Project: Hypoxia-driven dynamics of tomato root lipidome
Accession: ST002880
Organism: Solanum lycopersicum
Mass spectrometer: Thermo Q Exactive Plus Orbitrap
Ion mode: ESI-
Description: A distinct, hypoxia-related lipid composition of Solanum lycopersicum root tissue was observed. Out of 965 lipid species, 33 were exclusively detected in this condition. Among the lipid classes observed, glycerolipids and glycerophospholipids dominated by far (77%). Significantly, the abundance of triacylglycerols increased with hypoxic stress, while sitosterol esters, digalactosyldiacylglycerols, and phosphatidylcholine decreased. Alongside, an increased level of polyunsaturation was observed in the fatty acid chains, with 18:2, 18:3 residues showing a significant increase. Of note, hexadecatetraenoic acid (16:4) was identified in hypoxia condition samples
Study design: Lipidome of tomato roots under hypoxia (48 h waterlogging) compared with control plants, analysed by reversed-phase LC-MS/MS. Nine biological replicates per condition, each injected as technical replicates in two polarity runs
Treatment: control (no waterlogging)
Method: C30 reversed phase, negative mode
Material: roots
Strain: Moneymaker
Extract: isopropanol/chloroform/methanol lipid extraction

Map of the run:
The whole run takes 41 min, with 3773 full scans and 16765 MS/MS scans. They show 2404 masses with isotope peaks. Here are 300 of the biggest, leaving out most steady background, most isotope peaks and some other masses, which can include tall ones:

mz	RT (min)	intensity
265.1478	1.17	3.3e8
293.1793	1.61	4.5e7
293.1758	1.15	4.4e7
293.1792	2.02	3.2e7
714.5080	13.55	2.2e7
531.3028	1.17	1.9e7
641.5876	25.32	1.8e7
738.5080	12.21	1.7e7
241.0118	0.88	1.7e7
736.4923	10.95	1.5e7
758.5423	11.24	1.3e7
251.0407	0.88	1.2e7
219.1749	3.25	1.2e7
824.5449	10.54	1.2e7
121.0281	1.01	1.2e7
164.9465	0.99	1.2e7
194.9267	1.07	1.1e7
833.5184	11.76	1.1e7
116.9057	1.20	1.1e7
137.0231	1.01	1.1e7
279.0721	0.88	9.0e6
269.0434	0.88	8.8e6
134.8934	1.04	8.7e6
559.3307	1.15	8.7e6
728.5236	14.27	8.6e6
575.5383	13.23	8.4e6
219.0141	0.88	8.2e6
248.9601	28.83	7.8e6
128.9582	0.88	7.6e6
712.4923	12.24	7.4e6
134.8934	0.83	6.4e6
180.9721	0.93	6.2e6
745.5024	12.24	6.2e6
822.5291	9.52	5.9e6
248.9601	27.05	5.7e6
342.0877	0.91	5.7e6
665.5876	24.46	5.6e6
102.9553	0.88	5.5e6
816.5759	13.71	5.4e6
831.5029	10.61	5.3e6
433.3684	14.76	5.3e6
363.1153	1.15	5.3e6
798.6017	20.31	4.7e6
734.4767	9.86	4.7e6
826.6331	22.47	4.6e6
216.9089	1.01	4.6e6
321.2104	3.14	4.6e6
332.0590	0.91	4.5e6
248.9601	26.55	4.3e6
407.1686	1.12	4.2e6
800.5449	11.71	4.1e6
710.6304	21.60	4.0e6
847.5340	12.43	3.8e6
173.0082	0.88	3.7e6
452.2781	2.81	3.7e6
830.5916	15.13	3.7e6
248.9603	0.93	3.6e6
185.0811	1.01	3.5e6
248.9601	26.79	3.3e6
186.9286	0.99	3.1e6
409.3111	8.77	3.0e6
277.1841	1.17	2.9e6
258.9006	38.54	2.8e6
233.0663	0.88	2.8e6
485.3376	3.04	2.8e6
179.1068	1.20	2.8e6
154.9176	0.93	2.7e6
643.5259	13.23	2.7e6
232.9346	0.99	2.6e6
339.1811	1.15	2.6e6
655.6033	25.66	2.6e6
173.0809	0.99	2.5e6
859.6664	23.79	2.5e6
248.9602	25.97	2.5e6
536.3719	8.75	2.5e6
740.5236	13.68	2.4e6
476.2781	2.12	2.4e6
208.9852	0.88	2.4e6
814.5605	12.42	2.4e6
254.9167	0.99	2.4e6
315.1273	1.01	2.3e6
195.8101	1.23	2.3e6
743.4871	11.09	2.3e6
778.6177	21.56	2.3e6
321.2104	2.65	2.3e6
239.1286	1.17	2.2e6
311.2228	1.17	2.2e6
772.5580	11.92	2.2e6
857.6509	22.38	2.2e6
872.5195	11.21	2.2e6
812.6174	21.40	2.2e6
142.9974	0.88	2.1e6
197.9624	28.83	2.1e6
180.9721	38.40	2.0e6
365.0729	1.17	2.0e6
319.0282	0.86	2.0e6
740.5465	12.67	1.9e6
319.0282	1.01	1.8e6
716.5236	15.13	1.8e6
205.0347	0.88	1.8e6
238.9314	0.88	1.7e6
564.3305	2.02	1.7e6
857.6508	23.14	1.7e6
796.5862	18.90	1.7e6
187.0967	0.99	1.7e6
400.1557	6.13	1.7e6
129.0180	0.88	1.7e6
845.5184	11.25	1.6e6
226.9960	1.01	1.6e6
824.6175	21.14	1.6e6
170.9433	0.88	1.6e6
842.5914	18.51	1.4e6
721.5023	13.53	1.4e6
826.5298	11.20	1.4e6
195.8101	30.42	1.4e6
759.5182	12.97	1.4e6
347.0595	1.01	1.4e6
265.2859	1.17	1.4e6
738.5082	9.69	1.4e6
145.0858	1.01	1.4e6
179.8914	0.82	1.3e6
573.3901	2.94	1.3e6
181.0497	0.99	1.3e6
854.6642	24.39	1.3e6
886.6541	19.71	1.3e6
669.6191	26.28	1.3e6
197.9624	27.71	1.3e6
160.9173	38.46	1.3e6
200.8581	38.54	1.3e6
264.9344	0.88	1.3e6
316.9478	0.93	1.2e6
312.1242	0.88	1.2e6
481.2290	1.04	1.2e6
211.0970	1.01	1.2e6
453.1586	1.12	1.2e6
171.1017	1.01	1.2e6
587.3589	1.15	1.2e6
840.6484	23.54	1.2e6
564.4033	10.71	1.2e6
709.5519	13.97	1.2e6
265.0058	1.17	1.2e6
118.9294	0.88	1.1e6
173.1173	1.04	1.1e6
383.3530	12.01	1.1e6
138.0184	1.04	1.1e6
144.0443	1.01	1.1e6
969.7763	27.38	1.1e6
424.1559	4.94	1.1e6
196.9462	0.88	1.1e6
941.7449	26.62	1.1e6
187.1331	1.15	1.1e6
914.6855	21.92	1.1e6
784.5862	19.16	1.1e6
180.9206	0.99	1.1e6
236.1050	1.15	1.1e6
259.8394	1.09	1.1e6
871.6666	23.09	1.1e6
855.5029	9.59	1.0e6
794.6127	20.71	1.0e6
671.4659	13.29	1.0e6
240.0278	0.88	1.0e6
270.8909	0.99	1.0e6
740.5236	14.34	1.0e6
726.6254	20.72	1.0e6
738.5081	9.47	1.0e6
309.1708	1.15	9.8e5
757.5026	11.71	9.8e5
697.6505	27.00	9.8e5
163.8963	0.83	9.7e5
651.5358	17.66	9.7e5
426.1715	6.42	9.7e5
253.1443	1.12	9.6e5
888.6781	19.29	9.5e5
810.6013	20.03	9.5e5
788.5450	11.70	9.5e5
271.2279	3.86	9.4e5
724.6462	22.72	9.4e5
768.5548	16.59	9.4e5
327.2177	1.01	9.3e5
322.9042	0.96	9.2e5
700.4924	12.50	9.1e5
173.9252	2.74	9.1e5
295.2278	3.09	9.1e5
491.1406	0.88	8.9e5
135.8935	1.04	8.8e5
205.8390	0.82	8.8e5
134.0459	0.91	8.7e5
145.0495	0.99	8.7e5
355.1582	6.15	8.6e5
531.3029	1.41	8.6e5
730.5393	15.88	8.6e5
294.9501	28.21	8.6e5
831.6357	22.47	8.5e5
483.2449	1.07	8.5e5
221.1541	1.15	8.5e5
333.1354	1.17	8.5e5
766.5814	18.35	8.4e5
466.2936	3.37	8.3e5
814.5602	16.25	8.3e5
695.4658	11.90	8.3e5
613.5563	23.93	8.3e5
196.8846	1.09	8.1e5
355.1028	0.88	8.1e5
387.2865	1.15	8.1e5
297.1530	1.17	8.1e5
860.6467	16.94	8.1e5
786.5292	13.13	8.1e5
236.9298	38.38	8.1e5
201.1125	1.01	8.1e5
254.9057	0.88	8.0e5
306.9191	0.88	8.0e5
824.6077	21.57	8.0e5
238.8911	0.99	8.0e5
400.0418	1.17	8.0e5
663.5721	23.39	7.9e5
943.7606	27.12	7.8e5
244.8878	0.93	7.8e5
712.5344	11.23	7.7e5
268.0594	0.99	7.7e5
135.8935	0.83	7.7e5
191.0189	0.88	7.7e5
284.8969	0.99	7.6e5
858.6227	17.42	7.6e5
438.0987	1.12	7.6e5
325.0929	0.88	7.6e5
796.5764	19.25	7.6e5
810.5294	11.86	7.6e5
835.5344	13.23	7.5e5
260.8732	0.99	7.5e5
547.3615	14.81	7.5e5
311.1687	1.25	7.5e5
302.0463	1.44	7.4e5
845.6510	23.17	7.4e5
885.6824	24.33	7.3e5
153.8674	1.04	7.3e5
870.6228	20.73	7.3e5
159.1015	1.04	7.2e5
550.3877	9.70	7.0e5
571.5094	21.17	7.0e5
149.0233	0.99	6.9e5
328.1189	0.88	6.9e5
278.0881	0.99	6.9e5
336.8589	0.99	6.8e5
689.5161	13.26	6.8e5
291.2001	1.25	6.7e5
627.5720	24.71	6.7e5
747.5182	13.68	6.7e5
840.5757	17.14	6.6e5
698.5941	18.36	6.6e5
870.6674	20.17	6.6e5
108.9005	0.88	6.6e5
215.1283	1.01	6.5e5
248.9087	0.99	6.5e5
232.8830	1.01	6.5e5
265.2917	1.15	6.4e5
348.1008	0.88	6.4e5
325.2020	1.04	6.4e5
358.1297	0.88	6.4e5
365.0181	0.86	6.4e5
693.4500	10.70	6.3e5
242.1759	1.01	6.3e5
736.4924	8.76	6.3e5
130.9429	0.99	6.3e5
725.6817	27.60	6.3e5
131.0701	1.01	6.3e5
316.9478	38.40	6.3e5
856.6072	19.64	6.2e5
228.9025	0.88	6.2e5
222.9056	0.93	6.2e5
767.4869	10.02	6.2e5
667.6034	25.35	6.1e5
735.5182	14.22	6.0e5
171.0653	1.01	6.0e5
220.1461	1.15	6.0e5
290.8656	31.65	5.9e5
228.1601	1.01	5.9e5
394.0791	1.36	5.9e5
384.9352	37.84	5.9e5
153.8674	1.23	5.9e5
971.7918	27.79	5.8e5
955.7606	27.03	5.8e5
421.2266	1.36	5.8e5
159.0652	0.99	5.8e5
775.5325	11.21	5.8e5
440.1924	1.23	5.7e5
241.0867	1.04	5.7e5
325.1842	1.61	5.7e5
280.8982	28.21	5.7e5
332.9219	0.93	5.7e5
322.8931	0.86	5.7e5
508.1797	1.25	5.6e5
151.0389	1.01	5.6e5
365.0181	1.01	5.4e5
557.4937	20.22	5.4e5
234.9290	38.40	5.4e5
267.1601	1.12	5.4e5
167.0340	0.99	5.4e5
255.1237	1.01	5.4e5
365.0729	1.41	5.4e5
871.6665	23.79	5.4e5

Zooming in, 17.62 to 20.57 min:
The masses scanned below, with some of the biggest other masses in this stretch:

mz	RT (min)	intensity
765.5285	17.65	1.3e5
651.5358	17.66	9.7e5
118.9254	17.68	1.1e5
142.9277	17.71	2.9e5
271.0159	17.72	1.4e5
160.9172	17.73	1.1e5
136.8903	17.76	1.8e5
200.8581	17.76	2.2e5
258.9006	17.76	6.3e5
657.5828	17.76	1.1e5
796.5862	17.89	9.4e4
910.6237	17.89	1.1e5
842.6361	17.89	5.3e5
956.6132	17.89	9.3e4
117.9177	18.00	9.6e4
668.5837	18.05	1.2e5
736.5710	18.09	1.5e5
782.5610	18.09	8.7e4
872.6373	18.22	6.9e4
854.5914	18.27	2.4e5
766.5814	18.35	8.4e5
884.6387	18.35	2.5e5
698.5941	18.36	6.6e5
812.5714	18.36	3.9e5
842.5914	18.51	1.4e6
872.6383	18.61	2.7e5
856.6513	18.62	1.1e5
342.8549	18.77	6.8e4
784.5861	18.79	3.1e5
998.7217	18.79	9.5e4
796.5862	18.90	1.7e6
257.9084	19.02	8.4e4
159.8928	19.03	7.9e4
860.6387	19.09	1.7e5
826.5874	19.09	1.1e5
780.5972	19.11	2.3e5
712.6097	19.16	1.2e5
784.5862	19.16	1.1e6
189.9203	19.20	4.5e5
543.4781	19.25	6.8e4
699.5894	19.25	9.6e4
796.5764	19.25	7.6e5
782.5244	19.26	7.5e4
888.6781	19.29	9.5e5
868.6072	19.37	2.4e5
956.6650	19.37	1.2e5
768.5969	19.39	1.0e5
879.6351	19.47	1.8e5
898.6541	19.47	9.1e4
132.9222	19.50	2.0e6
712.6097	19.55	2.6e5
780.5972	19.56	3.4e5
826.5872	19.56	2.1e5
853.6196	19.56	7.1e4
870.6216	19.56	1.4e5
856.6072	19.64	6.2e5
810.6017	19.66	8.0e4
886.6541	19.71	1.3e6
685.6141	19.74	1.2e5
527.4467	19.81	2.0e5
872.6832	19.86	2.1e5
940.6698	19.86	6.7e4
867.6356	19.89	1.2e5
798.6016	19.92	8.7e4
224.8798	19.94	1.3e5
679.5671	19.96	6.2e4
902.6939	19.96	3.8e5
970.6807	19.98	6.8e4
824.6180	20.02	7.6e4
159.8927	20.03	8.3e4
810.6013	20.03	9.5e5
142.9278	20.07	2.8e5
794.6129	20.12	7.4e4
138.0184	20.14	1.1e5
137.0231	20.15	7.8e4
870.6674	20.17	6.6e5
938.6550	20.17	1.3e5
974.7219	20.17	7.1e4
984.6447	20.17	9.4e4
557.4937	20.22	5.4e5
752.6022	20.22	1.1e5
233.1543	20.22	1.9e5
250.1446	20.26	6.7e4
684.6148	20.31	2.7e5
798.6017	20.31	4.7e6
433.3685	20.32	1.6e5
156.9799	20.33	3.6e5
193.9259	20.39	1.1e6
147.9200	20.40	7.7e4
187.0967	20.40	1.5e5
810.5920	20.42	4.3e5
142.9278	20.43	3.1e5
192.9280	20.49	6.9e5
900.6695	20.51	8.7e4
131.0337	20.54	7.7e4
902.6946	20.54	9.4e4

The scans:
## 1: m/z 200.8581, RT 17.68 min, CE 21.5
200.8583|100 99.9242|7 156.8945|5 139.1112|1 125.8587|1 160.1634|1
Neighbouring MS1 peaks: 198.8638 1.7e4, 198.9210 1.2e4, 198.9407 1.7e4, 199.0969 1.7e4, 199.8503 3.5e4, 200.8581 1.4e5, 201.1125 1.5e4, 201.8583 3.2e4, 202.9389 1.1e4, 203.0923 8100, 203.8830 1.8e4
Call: Reads as inorganic or metal-containing ion. Estimated probability 0.65.

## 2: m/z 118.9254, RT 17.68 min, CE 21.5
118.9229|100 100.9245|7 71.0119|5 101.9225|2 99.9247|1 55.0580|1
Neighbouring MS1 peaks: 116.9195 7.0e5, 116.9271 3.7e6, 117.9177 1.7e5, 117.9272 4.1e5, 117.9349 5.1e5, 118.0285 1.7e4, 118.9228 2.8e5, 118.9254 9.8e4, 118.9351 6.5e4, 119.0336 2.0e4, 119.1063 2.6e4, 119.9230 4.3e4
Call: Reads as inorganic or metal-containing ion. Estimated probability 0.80.

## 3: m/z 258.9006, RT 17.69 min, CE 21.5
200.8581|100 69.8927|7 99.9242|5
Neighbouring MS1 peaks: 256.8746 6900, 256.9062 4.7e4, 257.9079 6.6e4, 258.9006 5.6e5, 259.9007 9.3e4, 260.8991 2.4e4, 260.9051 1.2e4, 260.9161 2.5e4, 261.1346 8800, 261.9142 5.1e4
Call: Reads as inorganic or metal-containing ion. Estimated probability 0.65.

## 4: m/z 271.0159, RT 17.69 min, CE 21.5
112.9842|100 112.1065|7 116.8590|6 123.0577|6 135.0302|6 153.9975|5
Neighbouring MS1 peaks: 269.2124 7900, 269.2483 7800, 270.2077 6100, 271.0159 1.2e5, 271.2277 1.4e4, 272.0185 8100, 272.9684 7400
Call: Reads as inorganic or metal-containing ion. This scan alone may not settle the call. Estimated probability 0.78.

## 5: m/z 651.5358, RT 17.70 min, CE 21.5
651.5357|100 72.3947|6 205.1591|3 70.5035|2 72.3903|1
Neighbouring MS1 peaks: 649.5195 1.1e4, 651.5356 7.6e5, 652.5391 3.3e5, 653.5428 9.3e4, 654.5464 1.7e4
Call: Best ion formula, uncertain: C43H71O4-. This scan alone may not settle the call.

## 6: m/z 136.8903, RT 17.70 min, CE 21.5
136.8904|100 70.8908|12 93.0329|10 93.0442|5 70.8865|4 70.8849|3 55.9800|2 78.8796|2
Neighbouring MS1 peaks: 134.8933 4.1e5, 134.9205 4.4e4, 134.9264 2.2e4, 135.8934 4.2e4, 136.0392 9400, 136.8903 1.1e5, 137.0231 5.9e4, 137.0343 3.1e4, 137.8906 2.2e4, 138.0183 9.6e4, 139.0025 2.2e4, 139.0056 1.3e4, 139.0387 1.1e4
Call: Reads as inorganic or metal-containing ion. This scan alone may not settle the call. Estimated probability 0.78.

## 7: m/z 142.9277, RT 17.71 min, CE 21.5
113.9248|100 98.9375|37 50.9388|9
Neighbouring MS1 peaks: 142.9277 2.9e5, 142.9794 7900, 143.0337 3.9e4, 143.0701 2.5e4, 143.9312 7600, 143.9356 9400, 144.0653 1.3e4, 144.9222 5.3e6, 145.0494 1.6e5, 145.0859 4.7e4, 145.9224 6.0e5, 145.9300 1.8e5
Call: Reads as inorganic or metal-containing ion. This scan alone may not settle the call. Estimated probability 0.78.

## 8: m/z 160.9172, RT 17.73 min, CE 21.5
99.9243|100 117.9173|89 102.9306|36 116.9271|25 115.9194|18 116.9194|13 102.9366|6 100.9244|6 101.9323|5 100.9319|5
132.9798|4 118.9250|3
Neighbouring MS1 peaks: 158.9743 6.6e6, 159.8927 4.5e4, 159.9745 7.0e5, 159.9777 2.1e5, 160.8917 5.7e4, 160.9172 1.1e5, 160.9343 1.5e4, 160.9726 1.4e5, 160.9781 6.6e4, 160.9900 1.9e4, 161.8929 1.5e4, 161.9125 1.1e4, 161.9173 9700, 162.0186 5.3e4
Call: Reads as inorganic or metal-containing ion. Estimated probability 0.80. The spectrum may be mixed.

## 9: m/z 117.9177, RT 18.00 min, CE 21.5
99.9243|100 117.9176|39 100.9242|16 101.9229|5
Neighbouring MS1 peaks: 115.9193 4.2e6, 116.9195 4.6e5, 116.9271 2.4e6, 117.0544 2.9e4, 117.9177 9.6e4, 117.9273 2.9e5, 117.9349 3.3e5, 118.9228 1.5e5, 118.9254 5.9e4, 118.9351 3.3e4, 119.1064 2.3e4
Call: Reads as inorganic or metal-containing ion. This scan alone may not settle the call. Estimated probability 0.78. The spectrum may be mixed.

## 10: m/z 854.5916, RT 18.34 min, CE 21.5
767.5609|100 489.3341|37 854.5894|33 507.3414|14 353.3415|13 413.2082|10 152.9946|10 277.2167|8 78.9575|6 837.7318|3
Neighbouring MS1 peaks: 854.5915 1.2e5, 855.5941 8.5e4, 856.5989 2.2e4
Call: The ion is C47H85NO10P-.

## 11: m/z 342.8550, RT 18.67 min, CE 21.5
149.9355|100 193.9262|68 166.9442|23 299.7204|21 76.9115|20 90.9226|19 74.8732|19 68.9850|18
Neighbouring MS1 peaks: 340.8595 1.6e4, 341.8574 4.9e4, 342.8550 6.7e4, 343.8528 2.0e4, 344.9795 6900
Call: Reads as inorganic or metal-containing ion. Estimated probability 0.80.

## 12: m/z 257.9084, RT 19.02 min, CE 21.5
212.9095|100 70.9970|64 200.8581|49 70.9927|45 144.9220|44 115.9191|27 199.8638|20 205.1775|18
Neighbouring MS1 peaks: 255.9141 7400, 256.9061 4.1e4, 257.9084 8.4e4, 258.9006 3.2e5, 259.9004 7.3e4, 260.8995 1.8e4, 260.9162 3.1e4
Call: Reads as inorganic or metal-containing ion. Estimated probability 0.80.

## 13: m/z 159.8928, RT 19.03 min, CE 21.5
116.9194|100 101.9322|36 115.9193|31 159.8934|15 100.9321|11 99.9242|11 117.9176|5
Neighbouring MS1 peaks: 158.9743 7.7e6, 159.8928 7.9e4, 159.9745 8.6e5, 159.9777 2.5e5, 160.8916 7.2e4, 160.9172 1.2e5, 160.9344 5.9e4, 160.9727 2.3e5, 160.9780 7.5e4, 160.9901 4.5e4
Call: Reads as inorganic or metal-containing ion. Estimated probability 0.80. The spectrum may be mixed.

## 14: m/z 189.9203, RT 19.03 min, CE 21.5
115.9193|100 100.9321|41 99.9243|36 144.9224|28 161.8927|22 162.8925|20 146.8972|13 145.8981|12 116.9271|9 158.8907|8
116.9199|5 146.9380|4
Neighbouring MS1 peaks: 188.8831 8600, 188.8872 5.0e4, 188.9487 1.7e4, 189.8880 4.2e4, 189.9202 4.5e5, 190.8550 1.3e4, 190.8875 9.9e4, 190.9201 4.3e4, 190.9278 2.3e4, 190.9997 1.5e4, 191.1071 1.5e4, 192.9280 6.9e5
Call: Reads as inorganic or metal-containing ion. Estimated probability 0.80.

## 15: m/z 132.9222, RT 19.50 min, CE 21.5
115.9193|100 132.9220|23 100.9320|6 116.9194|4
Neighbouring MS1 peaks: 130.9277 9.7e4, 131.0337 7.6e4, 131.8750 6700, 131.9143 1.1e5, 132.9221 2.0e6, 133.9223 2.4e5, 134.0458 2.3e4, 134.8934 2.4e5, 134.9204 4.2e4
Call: Reads as inorganic or metal-containing ion. This scan alone may not settle the call. Estimated probability 0.78.

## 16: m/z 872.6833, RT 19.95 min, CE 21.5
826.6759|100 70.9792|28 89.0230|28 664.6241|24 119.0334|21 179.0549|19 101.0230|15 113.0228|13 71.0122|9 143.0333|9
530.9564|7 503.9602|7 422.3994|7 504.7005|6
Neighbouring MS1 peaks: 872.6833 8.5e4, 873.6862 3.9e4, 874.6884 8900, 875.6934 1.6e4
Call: The ion is C49H94NO11-.

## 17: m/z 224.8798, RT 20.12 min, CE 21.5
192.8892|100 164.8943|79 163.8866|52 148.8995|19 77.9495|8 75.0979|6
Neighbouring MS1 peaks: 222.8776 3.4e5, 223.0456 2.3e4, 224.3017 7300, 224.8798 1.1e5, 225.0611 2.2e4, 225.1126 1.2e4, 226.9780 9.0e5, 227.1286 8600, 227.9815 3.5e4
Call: Reads as inorganic or metal-containing ion. Estimated probability 0.80.

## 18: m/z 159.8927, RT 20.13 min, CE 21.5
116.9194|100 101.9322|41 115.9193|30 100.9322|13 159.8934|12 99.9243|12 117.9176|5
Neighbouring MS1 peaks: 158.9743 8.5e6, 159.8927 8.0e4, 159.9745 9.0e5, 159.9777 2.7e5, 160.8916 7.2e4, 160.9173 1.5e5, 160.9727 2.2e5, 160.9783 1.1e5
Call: Reads as inorganic or metal-containing ion. Estimated probability 0.80. The spectrum may be mixed.

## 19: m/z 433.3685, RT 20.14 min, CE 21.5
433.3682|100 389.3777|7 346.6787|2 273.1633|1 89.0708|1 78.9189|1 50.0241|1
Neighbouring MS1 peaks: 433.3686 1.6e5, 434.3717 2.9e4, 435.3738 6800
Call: The ion is C28H49O3-. This scan alone may not settle the call. Estimated probability 0.91.
Fragment ions:
- m/z 389.3777 C27H49O- (CO2 lost)
- m/z 433.3682 C28H49O3- precursor

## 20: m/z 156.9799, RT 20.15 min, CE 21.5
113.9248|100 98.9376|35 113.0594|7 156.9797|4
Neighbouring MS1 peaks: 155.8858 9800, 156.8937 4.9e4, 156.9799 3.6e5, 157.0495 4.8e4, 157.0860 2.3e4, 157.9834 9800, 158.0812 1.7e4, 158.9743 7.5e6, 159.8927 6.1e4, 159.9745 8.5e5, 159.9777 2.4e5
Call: Reads as inorganic or metal-containing ion. Estimated probability 0.80.

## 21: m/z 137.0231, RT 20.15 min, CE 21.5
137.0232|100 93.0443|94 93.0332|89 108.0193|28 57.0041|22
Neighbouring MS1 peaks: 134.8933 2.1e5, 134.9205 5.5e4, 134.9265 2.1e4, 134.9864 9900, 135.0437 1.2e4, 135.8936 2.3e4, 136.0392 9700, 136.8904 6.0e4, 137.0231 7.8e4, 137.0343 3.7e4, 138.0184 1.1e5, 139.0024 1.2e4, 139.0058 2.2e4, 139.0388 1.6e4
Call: Reads as inorganic or metal-containing ion. This scan alone may not settle the call. Estimated probability 0.75. The spectrum may be mixed.

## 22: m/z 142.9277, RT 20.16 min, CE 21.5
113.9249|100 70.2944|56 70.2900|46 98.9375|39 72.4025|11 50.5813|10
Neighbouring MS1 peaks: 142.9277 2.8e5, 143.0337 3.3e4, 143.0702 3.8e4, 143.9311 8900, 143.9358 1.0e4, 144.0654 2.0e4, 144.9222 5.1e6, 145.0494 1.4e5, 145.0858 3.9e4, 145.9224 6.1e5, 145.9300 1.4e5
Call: Reads as inorganic or metal-containing ion. This scan alone may not settle the call. Estimated probability 0.78.

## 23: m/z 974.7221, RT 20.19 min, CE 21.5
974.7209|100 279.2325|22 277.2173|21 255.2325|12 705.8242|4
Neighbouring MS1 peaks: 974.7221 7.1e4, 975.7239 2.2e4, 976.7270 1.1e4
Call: Ion C57H101NO9P-, likely [M-H]- of C57H102NO9P; structure open. Estimated probability 0.96. Class: Glycerophospholipids.
Fragment ions:
- m/z 255.2325 C16H31O2-
- m/z 277.2173 C18H29O2-
- m/z 279.2325 C18H31O2-
- m/z 974.7209 C57H101NO9P- precursor

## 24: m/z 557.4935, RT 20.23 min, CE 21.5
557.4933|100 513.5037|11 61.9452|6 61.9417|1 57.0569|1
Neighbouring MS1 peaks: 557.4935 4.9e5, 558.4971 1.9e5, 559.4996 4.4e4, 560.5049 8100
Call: Ion C37H65O3-, likely [M-H]- of C37H66O3; structure open. Estimated probability 0.85.
Fragment ions:
- m/z 513.5037 C36H65O- (CO2 lost)
- m/z 557.4933 C37H65O3- precursor

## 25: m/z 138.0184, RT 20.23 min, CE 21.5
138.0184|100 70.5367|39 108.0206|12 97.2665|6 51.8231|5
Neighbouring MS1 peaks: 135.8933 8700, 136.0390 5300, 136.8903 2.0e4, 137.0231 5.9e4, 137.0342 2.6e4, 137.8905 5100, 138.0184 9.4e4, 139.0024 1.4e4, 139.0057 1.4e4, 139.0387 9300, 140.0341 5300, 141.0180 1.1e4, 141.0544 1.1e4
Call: Reads as inorganic or metal-containing ion. This scan alone may not settle the call. Estimated probability 0.78.

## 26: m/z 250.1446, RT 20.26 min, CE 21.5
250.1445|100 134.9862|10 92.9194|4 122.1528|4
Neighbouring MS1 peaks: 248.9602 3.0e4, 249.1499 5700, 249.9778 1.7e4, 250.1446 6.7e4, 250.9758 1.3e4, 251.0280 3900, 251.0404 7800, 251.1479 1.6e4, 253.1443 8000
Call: Reads as inorganic or metal-containing ion. This scan alone may not settle the call. Estimated probability 0.78.

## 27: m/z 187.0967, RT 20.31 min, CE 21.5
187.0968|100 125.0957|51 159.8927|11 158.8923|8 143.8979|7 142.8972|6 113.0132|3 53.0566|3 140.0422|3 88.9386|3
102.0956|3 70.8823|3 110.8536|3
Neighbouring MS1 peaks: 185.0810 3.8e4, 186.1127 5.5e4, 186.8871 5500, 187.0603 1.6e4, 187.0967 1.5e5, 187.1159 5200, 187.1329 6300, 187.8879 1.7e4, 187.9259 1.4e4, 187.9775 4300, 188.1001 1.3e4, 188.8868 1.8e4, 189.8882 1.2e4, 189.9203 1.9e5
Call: Reads as inorganic or metal-containing ion. This scan alone may not settle the call. Estimated probability 0.78.

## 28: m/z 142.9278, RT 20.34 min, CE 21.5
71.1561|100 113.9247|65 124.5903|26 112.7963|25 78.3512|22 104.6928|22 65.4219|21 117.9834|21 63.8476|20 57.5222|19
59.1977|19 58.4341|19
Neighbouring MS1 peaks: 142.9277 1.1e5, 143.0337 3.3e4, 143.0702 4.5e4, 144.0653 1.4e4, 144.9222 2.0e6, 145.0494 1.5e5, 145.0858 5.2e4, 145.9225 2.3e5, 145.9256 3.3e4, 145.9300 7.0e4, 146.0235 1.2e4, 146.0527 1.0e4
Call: Reads as inorganic or metal-containing ion. This scan alone may not settle the call. Estimated probability 0.78.

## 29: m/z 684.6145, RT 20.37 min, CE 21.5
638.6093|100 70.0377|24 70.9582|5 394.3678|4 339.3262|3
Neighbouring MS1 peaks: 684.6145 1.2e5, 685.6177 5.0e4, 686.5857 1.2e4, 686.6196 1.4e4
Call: The ion is C41H82NO6-. Estimated probability 0.94. Class: Sphingolipids. This scan alone may not settle the call.
Fragment ions:
- m/z 394.3678 C25H48NO2-
- m/z 638.6093 C40H80NO4- (CH2O2 lost)

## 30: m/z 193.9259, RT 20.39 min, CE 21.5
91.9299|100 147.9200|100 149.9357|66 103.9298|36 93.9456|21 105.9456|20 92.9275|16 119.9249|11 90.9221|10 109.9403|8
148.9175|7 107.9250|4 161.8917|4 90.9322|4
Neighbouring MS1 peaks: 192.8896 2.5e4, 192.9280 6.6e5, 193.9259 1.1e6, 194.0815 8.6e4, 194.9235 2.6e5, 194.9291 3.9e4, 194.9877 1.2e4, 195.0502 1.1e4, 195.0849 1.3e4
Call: Reads as inorganic or metal-containing ion. Estimated probability 0.80.

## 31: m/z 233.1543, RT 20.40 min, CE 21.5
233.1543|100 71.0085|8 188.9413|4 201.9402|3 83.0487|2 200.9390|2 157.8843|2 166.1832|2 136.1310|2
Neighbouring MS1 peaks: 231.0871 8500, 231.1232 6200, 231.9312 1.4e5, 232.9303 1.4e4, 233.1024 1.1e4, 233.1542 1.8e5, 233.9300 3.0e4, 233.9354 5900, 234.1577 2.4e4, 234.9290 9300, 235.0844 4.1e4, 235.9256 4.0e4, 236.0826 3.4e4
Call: Reads as inorganic or metal-containing ion. This scan alone may not settle the call. Estimated probability 0.78.

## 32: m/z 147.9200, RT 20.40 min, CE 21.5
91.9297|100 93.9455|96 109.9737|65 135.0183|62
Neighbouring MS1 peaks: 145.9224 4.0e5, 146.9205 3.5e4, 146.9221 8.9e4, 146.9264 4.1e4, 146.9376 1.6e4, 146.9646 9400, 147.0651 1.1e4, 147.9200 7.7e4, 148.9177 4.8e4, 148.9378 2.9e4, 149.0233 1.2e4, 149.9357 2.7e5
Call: Reads as inorganic or metal-containing ion. Estimated probability 0.65.

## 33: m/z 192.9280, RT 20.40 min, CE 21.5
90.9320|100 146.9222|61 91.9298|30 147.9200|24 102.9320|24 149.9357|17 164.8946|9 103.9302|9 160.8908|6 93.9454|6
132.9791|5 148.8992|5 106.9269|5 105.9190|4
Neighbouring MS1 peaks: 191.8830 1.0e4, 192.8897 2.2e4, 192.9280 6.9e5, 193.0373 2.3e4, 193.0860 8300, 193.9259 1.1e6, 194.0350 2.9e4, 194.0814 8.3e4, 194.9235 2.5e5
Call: Reads as inorganic or metal-containing ion. Estimated probability 0.80.

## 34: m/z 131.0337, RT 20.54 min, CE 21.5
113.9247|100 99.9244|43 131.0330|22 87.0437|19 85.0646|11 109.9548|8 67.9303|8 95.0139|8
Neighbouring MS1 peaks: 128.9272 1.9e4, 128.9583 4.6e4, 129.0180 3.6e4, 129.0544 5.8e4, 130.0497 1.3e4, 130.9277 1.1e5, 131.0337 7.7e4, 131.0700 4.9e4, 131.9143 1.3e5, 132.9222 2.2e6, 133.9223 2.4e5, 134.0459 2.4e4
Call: No confident formula. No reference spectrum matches. The spectrum may be mixed.

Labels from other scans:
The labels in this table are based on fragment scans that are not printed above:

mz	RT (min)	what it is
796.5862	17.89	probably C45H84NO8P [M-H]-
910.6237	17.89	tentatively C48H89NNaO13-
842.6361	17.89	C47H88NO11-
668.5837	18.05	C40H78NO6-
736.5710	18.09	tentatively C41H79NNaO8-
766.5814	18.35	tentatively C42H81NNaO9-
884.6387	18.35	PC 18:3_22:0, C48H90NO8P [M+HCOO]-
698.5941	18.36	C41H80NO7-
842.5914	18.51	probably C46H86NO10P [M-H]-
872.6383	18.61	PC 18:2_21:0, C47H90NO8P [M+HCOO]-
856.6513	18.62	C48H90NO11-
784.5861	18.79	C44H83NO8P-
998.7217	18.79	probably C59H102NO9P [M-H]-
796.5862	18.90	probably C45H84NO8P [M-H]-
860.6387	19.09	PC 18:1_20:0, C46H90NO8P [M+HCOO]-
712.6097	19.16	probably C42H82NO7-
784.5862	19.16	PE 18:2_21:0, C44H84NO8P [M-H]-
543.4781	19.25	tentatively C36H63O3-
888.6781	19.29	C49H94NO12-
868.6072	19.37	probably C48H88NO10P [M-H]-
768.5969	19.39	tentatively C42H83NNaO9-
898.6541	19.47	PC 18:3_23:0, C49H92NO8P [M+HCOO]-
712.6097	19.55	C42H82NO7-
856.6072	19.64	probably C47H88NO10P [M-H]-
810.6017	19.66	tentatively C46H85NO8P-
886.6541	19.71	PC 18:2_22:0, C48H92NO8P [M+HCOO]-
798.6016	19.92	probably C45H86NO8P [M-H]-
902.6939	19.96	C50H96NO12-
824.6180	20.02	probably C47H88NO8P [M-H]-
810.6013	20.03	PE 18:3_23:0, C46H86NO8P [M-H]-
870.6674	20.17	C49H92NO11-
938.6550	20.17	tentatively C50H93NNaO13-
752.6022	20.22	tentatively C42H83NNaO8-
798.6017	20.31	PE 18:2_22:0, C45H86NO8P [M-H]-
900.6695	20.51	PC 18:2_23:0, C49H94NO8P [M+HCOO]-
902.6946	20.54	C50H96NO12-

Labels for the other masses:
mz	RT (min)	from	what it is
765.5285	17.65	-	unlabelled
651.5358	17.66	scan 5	tentatively C43H71O4-
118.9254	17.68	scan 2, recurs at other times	probably an inorganic or metal-containing ion (perhaps background, or a peak's tail)
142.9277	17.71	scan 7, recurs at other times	probably an inorganic or metal-containing ion (perhaps background, or a peak's tail)
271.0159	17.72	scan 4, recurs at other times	probably an inorganic or metal-containing ion (perhaps background, or a peak's tail)
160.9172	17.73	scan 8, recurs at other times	probably an inorganic or metal-containing ion (perhaps background, or a peak's tail)
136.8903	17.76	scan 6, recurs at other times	probably an inorganic or metal-containing ion (perhaps background, or a peak's tail)
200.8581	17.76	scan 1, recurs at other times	probably an inorganic or metal-containing ion (perhaps background, or a peak's tail)
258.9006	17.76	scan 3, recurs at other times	probably an inorganic or metal-containing ion (perhaps background, or a peak's tail)
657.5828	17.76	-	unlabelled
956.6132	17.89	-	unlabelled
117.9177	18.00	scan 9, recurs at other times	probably an inorganic or metal-containing ion (perhaps background, or a peak's tail)
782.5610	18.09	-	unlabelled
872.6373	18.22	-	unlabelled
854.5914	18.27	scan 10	probably C47H85NO10P-
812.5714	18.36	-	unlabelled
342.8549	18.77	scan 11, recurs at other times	probably an inorganic or metal-containing ion (perhaps background, or a peak's tail)
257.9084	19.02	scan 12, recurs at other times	probably an inorganic or metal-containing ion (perhaps background, or a peak's tail)
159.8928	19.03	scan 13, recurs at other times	probably an inorganic or metal-containing ion (perhaps background, or a peak's tail)
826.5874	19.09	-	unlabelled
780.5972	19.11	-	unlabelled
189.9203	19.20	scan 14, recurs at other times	probably an inorganic or metal-containing ion (perhaps background, or a peak's tail)
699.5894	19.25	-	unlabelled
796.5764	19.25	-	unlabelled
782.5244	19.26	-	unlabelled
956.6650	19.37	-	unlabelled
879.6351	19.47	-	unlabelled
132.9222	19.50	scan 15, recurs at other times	probably an inorganic or metal-containing ion (perhaps background, or a peak's tail)
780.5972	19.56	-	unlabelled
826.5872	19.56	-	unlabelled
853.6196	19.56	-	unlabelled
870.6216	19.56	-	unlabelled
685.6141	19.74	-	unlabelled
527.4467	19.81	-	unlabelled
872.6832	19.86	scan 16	probably C49H94NO11-
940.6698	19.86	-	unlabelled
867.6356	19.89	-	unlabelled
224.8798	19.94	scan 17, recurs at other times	probably an inorganic or metal-containing ion (perhaps background, or a peak's tail)
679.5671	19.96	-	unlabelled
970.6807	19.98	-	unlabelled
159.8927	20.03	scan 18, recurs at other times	probably an inorganic or metal-containing ion (perhaps background, or a peak's tail)
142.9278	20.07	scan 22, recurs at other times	probably an inorganic or metal-containing ion (perhaps background, or a peak's tail)
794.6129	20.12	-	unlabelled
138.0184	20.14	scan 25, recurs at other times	probably an inorganic or metal-containing ion (perhaps background, or a peak's tail)
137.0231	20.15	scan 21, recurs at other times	probably an inorganic or metal-containing ion (perhaps background, or a peak's tail)
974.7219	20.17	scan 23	probably C57H102NO9P [M-H]-
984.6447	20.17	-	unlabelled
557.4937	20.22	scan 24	probably C37H66O3 [M-H]-
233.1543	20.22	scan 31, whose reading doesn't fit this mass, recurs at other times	unlabelled (perhaps background, or a peak's tail)
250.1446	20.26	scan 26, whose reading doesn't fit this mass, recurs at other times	unlabelled (perhaps background, or a peak's tail)
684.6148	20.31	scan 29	probably C41H82NO6-
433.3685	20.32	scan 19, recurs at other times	probably C28H49O3- (perhaps background, or a peak's tail)
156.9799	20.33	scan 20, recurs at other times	probably an inorganic or metal-containing ion (perhaps background, or a peak's tail)
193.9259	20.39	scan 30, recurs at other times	probably an inorganic or metal-containing ion (perhaps background, or a peak's tail)
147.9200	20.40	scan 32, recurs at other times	probably an inorganic or metal-containing ion (perhaps background, or a peak's tail)
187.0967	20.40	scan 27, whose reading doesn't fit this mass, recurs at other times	unlabelled (perhaps background, or a peak's tail)
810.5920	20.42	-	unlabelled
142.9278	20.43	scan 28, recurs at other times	probably an inorganic or metal-containing ion (perhaps background, or a peak's tail)
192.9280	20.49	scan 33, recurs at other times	probably an inorganic or metal-containing ion (perhaps background, or a peak's tail)
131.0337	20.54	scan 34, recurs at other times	unlabelled (perhaps background, or a peak's tail)